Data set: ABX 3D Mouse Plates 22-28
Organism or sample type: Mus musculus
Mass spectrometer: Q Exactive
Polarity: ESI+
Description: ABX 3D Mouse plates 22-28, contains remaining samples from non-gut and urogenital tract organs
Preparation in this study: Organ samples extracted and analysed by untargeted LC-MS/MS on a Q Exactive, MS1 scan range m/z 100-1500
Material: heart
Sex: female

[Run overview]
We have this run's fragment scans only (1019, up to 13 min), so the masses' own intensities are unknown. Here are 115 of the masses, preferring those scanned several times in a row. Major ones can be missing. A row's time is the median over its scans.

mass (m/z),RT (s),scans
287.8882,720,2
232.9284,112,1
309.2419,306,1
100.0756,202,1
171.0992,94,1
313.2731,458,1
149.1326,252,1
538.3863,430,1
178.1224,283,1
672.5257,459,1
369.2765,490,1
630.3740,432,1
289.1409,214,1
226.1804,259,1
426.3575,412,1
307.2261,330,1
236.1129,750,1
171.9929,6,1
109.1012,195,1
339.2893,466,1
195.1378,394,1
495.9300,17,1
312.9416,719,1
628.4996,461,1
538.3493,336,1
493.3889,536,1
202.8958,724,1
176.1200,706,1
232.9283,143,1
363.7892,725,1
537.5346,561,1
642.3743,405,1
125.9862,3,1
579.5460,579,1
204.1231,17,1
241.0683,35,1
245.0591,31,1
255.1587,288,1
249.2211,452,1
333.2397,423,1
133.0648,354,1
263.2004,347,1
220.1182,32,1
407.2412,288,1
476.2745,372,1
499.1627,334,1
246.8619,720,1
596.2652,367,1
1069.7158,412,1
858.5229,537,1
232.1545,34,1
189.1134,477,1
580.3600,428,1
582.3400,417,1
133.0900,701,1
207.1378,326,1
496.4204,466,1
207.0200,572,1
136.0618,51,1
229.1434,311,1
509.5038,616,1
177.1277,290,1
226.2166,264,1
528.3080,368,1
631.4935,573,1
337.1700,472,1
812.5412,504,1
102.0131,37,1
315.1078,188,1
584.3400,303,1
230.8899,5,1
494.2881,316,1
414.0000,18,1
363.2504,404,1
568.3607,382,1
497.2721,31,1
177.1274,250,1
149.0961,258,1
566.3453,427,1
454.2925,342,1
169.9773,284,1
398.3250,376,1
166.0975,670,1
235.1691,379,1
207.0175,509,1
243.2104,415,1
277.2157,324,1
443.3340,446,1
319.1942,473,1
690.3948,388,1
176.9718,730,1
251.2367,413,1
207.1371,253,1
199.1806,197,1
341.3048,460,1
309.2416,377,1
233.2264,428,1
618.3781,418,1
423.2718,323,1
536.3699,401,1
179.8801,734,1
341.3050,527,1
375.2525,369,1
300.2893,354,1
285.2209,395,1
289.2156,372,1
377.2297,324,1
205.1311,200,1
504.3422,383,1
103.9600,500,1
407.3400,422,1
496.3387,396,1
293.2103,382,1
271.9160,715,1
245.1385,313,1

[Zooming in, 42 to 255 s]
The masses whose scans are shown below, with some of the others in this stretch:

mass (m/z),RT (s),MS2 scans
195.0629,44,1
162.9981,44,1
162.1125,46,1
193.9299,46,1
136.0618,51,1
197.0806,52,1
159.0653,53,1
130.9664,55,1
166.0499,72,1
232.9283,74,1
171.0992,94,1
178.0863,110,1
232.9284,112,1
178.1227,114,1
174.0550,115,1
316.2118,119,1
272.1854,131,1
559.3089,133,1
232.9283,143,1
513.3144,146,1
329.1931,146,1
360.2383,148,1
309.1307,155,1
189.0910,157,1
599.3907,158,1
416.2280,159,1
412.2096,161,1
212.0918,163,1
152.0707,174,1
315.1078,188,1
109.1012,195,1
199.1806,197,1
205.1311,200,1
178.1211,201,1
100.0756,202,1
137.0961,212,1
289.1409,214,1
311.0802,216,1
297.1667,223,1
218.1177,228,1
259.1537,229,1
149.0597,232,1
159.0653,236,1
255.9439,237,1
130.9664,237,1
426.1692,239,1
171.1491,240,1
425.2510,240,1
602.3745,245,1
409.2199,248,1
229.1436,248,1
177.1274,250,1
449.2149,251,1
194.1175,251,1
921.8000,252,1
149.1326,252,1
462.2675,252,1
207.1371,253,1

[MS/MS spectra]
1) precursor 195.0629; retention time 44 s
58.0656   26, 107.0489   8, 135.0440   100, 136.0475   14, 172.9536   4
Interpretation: Fragments with one fitting formula: 58.0656 C3H8N+.

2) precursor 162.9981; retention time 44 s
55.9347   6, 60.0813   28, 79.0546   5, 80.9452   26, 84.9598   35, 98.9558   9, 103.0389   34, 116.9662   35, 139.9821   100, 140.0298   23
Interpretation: Reads as inorganic or metal-containing ion.

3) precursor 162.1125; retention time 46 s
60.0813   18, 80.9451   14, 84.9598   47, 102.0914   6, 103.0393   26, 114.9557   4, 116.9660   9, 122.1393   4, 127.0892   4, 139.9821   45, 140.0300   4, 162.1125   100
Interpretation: Ion formula C7H16NO3+; adduct and structure open.

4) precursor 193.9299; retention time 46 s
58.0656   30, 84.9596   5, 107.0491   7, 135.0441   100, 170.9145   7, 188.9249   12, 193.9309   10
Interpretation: No confident match or formula.

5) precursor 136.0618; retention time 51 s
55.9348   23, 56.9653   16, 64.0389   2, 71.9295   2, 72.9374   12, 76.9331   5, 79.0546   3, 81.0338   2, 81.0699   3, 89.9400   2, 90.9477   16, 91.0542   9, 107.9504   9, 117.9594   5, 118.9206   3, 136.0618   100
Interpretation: Reads as inorganic or metal-containing ion.

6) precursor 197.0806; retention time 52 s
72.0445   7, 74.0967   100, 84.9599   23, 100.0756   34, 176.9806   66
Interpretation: Tentative composition C10H13O4+. This ion alone may not settle the call. Much of the strong signal is not assigned to this ion.

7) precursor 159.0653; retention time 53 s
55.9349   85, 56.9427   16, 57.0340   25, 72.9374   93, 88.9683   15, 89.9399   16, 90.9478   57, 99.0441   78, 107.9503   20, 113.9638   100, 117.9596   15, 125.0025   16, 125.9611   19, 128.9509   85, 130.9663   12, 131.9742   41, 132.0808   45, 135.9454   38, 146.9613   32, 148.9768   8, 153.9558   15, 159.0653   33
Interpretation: Tentative composition C7H11O4+. Much of the strong signal is not assigned to this ion.

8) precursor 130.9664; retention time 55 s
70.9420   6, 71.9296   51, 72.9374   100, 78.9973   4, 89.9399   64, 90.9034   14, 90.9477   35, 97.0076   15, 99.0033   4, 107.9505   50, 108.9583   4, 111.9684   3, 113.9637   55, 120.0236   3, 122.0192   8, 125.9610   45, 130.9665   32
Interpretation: Reads as inorganic or metal-containing ion.

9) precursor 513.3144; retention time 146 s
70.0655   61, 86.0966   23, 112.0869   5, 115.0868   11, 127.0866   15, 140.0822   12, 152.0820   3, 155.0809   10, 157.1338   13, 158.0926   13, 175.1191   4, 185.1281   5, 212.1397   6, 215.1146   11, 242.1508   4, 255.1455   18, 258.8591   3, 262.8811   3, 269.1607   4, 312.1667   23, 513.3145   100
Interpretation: Likely formula C22H40N8O6 ([M+H]+, ion C22H41N8O6+).
Fragment ions: 70.0655: C4H8N+; 86.0966: C5H12N+; 112.0869: C5H10N3+; 115.0868: C5H11N2O+; 127.0866: C6H11N2O+; 140.0822: C6H10N3O+; 152.0820: C7H10N3O+; 155.0809: C7H11N2O2+; 157.1338: C8H17N2O+; 158.0926: C6H12N3O2+; 175.1191: C6H15N4O2+; 185.1281: C9H17N2O2+; 212.1397: C10H18N3O2+; 215.1146: C8H15N4O3+; 242.1508: C11H20N3O3+; 255.1455: C11H19N4O3+; 269.1607: C12H21N4O3+; 312.1667: C13H22N5O4+; 513.3145: C22H41N8O6+ (precursor)

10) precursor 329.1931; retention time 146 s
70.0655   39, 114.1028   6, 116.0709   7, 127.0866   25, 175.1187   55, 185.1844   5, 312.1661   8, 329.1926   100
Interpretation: Tentatively H-Gly-Pro-Arg-OH, NCC(=O)N1CCCC1C(=O)NC(CCCN=C(N)N)C(=O)O or a related isomer (C13H24N6O4, [M+H]+).
Fragment ions: 70.0655: C4H8N+; 114.1028: C5H12N3+; 116.0709: C5H10NO2+; 127.0866: C6H11N2O+; 175.1187: C6H15N4O2+; 312.1661: C13H22N5O4+; 329.1926: C13H25N6O4+ (precursor)

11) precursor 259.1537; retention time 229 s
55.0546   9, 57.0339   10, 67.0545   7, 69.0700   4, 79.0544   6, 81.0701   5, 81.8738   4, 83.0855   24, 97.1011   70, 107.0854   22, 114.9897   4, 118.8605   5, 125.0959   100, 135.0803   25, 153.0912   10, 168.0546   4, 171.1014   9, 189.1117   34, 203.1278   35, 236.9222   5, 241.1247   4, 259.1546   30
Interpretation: Likely formula C13H22O5 ([M+H]+, ion C13H23O5+).
Candidates for C13H22O5 [M+H]+, with the chance of each: COC(=O)CCCCCCCC(=O)OCC1CO1 (in silico) (0.05); 9-[(3-methyloxiran-2-yl)methoxy]-9-oxononanoic acid, CC1OC1COC(=O)CCCCCCCC(=O)O (0.04); 10-(oxiran-2-ylmethoxy)-10-oxodecanoic acid, O=C(O)CCCCCCCCC(=O)OCC1CO1 (0.03); none of these (0.88)
Fragment ions: 55.0546: C4H7+; 57.0339: C3H5O+; 67.0545: C5H7+; 69.0700: C5H9+; 79.0544: C6H7+; 81.0701: C6H9+; 83.0855: C6H11+; 97.1011: C7H13+; 107.0854: C8H11+; 125.0959: C8H13O+; 135.0803: C9H11O+; 153.0912: C9H13O2+; 171.1014: C9H15O3+; 189.1117: C9H17O4+; 203.1278: C10H19O4+; 259.1546: C13H23O5+ (precursor)

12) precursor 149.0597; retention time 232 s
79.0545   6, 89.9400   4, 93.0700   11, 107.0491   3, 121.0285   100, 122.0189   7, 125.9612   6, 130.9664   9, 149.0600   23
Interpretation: Tentative composition C9H9O2+. This scan alone may not settle the call.
Candidates for C9H10O3 [M+H-H2O]+, with the chance of each: 4-ethoxybenzoic acid, CCOc1ccc(C(=O)O)cc1 (0.13); Ethyl salicylate, CCOC(=O)c1ccccc1O (0.07); none of these (0.80)
Fragment ions: 79.0545: C6H7+; 93.0700: C7H9+; 121.0285: C7H5O2+; 149.0600: C9H9O2+ (precursor)

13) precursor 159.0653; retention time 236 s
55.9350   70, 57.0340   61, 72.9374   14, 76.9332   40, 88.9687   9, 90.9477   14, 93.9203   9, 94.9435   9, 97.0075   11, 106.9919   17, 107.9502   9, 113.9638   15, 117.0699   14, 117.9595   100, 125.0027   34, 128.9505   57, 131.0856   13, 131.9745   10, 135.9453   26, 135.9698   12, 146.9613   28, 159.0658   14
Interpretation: Tentative composition C7H11O4+. This scan alone may not settle the call. Much of the strong signal is not assigned to this ion.

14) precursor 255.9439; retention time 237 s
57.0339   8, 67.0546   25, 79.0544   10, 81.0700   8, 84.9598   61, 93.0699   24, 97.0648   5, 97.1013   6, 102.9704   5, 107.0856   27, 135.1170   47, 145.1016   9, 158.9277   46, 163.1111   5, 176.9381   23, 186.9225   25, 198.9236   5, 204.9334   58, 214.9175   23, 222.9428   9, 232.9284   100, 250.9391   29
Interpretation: Reads as inorganic or metal-containing ion.

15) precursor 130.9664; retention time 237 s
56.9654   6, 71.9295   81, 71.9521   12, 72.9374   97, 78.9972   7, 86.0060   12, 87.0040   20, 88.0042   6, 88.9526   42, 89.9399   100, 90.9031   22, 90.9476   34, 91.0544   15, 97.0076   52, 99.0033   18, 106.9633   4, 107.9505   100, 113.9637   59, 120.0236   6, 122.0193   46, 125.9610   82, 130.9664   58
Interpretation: Reads as iron adduct ion (FeC2H5NO2+).

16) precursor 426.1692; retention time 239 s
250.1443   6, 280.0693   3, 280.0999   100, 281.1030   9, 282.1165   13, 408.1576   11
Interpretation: Tentative composition C19H28N3O6S+.
Candidates for C19H27N3O6S [M+H]+, with the chance of each: NC(CCC(=O)NC(CSCCCc1ccccc1)C(=O)NCC(=O)O)C(=O)O (0.18); none of these (0.82)
Fragment ions: 250.1443: C14H20NO3+; 280.0999: C14H18NO3S+; 282.1165: C14H20NO3S+; 408.1576: C19H26N3O5S+

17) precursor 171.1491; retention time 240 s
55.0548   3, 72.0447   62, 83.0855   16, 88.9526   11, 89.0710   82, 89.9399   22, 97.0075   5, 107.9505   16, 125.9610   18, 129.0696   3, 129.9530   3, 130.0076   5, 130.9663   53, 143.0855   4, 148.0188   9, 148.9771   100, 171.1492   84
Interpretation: Tentative composition C9H19N2O+.

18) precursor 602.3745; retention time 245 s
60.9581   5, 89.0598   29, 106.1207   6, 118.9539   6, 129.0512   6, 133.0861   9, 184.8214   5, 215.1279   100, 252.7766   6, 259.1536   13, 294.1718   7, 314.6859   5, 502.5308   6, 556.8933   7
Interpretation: Likely formula C27H52O13 ([M+NH4]+, ion C27H56NO13+). This scan alone may not settle the call.
Candidates for C27H52O13 [M+NH4]+, with the chance of each: O=C(O)CCCCCCCC(=O)OCCOCCOCCOCCOCCOCCOCCOCCOCCO (in silico) (0.13); O=C(CCCCCCCC(=O)OCCOCCOCCOCCOCCO)OCCOCCOCCOCCO (in silico) (0.06); none of these (0.81)
Fragment ions: 89.0598: C4H9O2+; 133.0861: C6H13O3+; 215.1279: C11H19O4+; 259.1536: C13H23O5+

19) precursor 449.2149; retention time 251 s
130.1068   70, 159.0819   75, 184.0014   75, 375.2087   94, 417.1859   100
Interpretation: Tentative composition C22H34NaO8+. This scan alone may not settle the call.

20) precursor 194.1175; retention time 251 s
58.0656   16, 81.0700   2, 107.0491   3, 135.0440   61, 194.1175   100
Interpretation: [M]+ of C11H16NO2; best candidate, uncertain: (4-carboxyphenyl)methyl-trimethylazanium, C[N+](C)(C)Cc1ccc(C(=O)O)cc1.
Candidates for C11H16NO2 [M]+, with the chance of each: (4-carboxyphenyl)methyl-trimethylazanium, C[N+](C)(C)Cc1ccc(C(=O)O)cc1 (0.57); (3-carboxyphenyl)methyl-trimethylazanium, C[N+](C)(C)Cc1cccc(C(=O)O)c1 (0.06); none of these (0.37)
Fragment ions: 58.0656: C3H8N+; 81.0700: C6H9+; 107.0491: C7H7O+; 135.0440: C8H7O2+; 194.1175: C11H16NO2+ (precursor)

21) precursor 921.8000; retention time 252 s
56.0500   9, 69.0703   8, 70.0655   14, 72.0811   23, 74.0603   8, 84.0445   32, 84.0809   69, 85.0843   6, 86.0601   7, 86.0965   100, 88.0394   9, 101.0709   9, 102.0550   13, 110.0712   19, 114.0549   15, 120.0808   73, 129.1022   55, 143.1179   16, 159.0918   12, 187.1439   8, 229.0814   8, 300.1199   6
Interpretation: Fragments with one fitting formula: 159.0918 C10H11N2+, 143.1179 C7H15N2O+, 129.1022 C6H13N2O+, 120.0808 C8H10N+, 114.0549 C5H8NO2+, 110.0712 C5H8N3+, 102.0550 C4H8NO2+, 101.0709 C4H9N2O+, 88.0394 C3H6NO2+, 86.0965 C5H12N+, 86.0601 C4H8NO+, 84.0809 C5H10N+, 84.0445 C4H6NO+, 74.0603 C3H8NO+, 72.0811 C4H10N+, 70.0655 C4H8N+, 69.0703 C5H9+, 56.0500 C3H6N+.

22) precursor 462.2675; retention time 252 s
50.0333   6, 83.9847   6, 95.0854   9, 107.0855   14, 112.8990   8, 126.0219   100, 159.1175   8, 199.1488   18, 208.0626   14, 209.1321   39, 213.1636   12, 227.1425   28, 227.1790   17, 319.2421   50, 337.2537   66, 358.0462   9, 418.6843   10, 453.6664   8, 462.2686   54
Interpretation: Tentative composition C26H40NO4S+.
Fragment ions: 95.0854: C7H11+; 107.0855: C8H11+; 126.0219: C2H8NO3S+; 159.1175: C12H15+; 199.1488: C15H19+; 209.1321: C16H17+; 213.1636: C16H21+; 227.1425: C16H19O+; 227.1790: C17H23+; 319.2421: C24H31+; 337.2537: C24H33O+; 462.2686: C26H40NO4S+ (precursor)

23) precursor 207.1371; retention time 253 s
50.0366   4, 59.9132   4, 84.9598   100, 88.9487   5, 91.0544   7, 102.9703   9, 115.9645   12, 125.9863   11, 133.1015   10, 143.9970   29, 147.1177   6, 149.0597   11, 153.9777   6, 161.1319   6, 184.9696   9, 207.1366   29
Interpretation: Tentative composition C13H19O2+. This scan alone may not settle the call. Much of the strong signal is not assigned to this ion.

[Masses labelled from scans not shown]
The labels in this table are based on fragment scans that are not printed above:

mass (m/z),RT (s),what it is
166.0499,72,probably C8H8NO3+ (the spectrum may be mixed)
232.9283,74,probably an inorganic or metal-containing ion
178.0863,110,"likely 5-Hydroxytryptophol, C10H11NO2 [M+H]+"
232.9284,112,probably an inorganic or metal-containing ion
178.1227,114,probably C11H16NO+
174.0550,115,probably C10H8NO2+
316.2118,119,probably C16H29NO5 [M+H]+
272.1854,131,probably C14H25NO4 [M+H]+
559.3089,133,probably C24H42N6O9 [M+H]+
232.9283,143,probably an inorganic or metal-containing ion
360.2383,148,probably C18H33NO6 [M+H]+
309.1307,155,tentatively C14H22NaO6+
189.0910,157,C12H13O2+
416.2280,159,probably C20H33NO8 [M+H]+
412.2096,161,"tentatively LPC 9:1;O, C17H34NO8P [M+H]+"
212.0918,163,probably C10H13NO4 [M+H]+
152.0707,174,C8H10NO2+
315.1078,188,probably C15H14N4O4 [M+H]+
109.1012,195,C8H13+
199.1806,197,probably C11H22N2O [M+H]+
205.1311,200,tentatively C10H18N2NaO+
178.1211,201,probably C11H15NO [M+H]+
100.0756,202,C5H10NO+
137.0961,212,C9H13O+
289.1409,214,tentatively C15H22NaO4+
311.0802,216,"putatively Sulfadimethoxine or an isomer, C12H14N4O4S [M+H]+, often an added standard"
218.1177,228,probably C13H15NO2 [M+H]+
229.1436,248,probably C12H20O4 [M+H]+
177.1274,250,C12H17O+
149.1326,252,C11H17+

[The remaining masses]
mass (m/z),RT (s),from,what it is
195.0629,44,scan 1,no label
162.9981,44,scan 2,probably an inorganic or metal-containing ion
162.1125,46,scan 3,probably C7H16NO3+
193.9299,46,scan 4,no label
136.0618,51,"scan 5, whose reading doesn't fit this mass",no label
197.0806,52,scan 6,tentatively C10H13O4+ (the spectrum may be mixed)
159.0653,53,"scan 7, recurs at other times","tentatively C7H11O4+ (the spectrum may be mixed) (perhaps background, or a peak's tail)"
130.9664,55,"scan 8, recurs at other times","probably an inorganic or metal-containing ion (perhaps background, or a peak's tail)"
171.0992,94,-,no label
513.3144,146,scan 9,probably C22H40N8O6 [M+H]+
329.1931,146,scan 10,"tentatively H-Gly-Pro-Arg-OH or an isomer, C13H24N6O4 [M+H]+"
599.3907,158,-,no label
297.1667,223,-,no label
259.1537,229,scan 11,probably C13H22O5 [M+H]+
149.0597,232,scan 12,tentatively C9H9O2+
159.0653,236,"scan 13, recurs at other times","tentatively C7H11O4+ (the spectrum may be mixed) (perhaps background, or a peak's tail)"
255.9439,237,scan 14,probably an inorganic or metal-containing ion
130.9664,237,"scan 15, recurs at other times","probably an iron adduct ion (perhaps background, or a peak's tail)"
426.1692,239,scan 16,tentatively C19H28N3O6S+
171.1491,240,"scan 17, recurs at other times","tentatively C9H19N2O+ (perhaps background, or a peak's tail)"
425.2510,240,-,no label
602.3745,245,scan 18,probably C27H52O13 [M+NH4]+
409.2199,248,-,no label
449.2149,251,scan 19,tentatively C22H34NaO8+
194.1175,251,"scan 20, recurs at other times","tentatively (4-carboxyphenyl)methyl-trimethylazanium, C11H16NO2 [M]+, usually a lab contaminant (perhaps background, or a peak's tail)"
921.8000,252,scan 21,no label
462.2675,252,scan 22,tentatively C26H40NO4S+
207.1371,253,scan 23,tentatively C13H19O2+ (the spectrum may be mixed)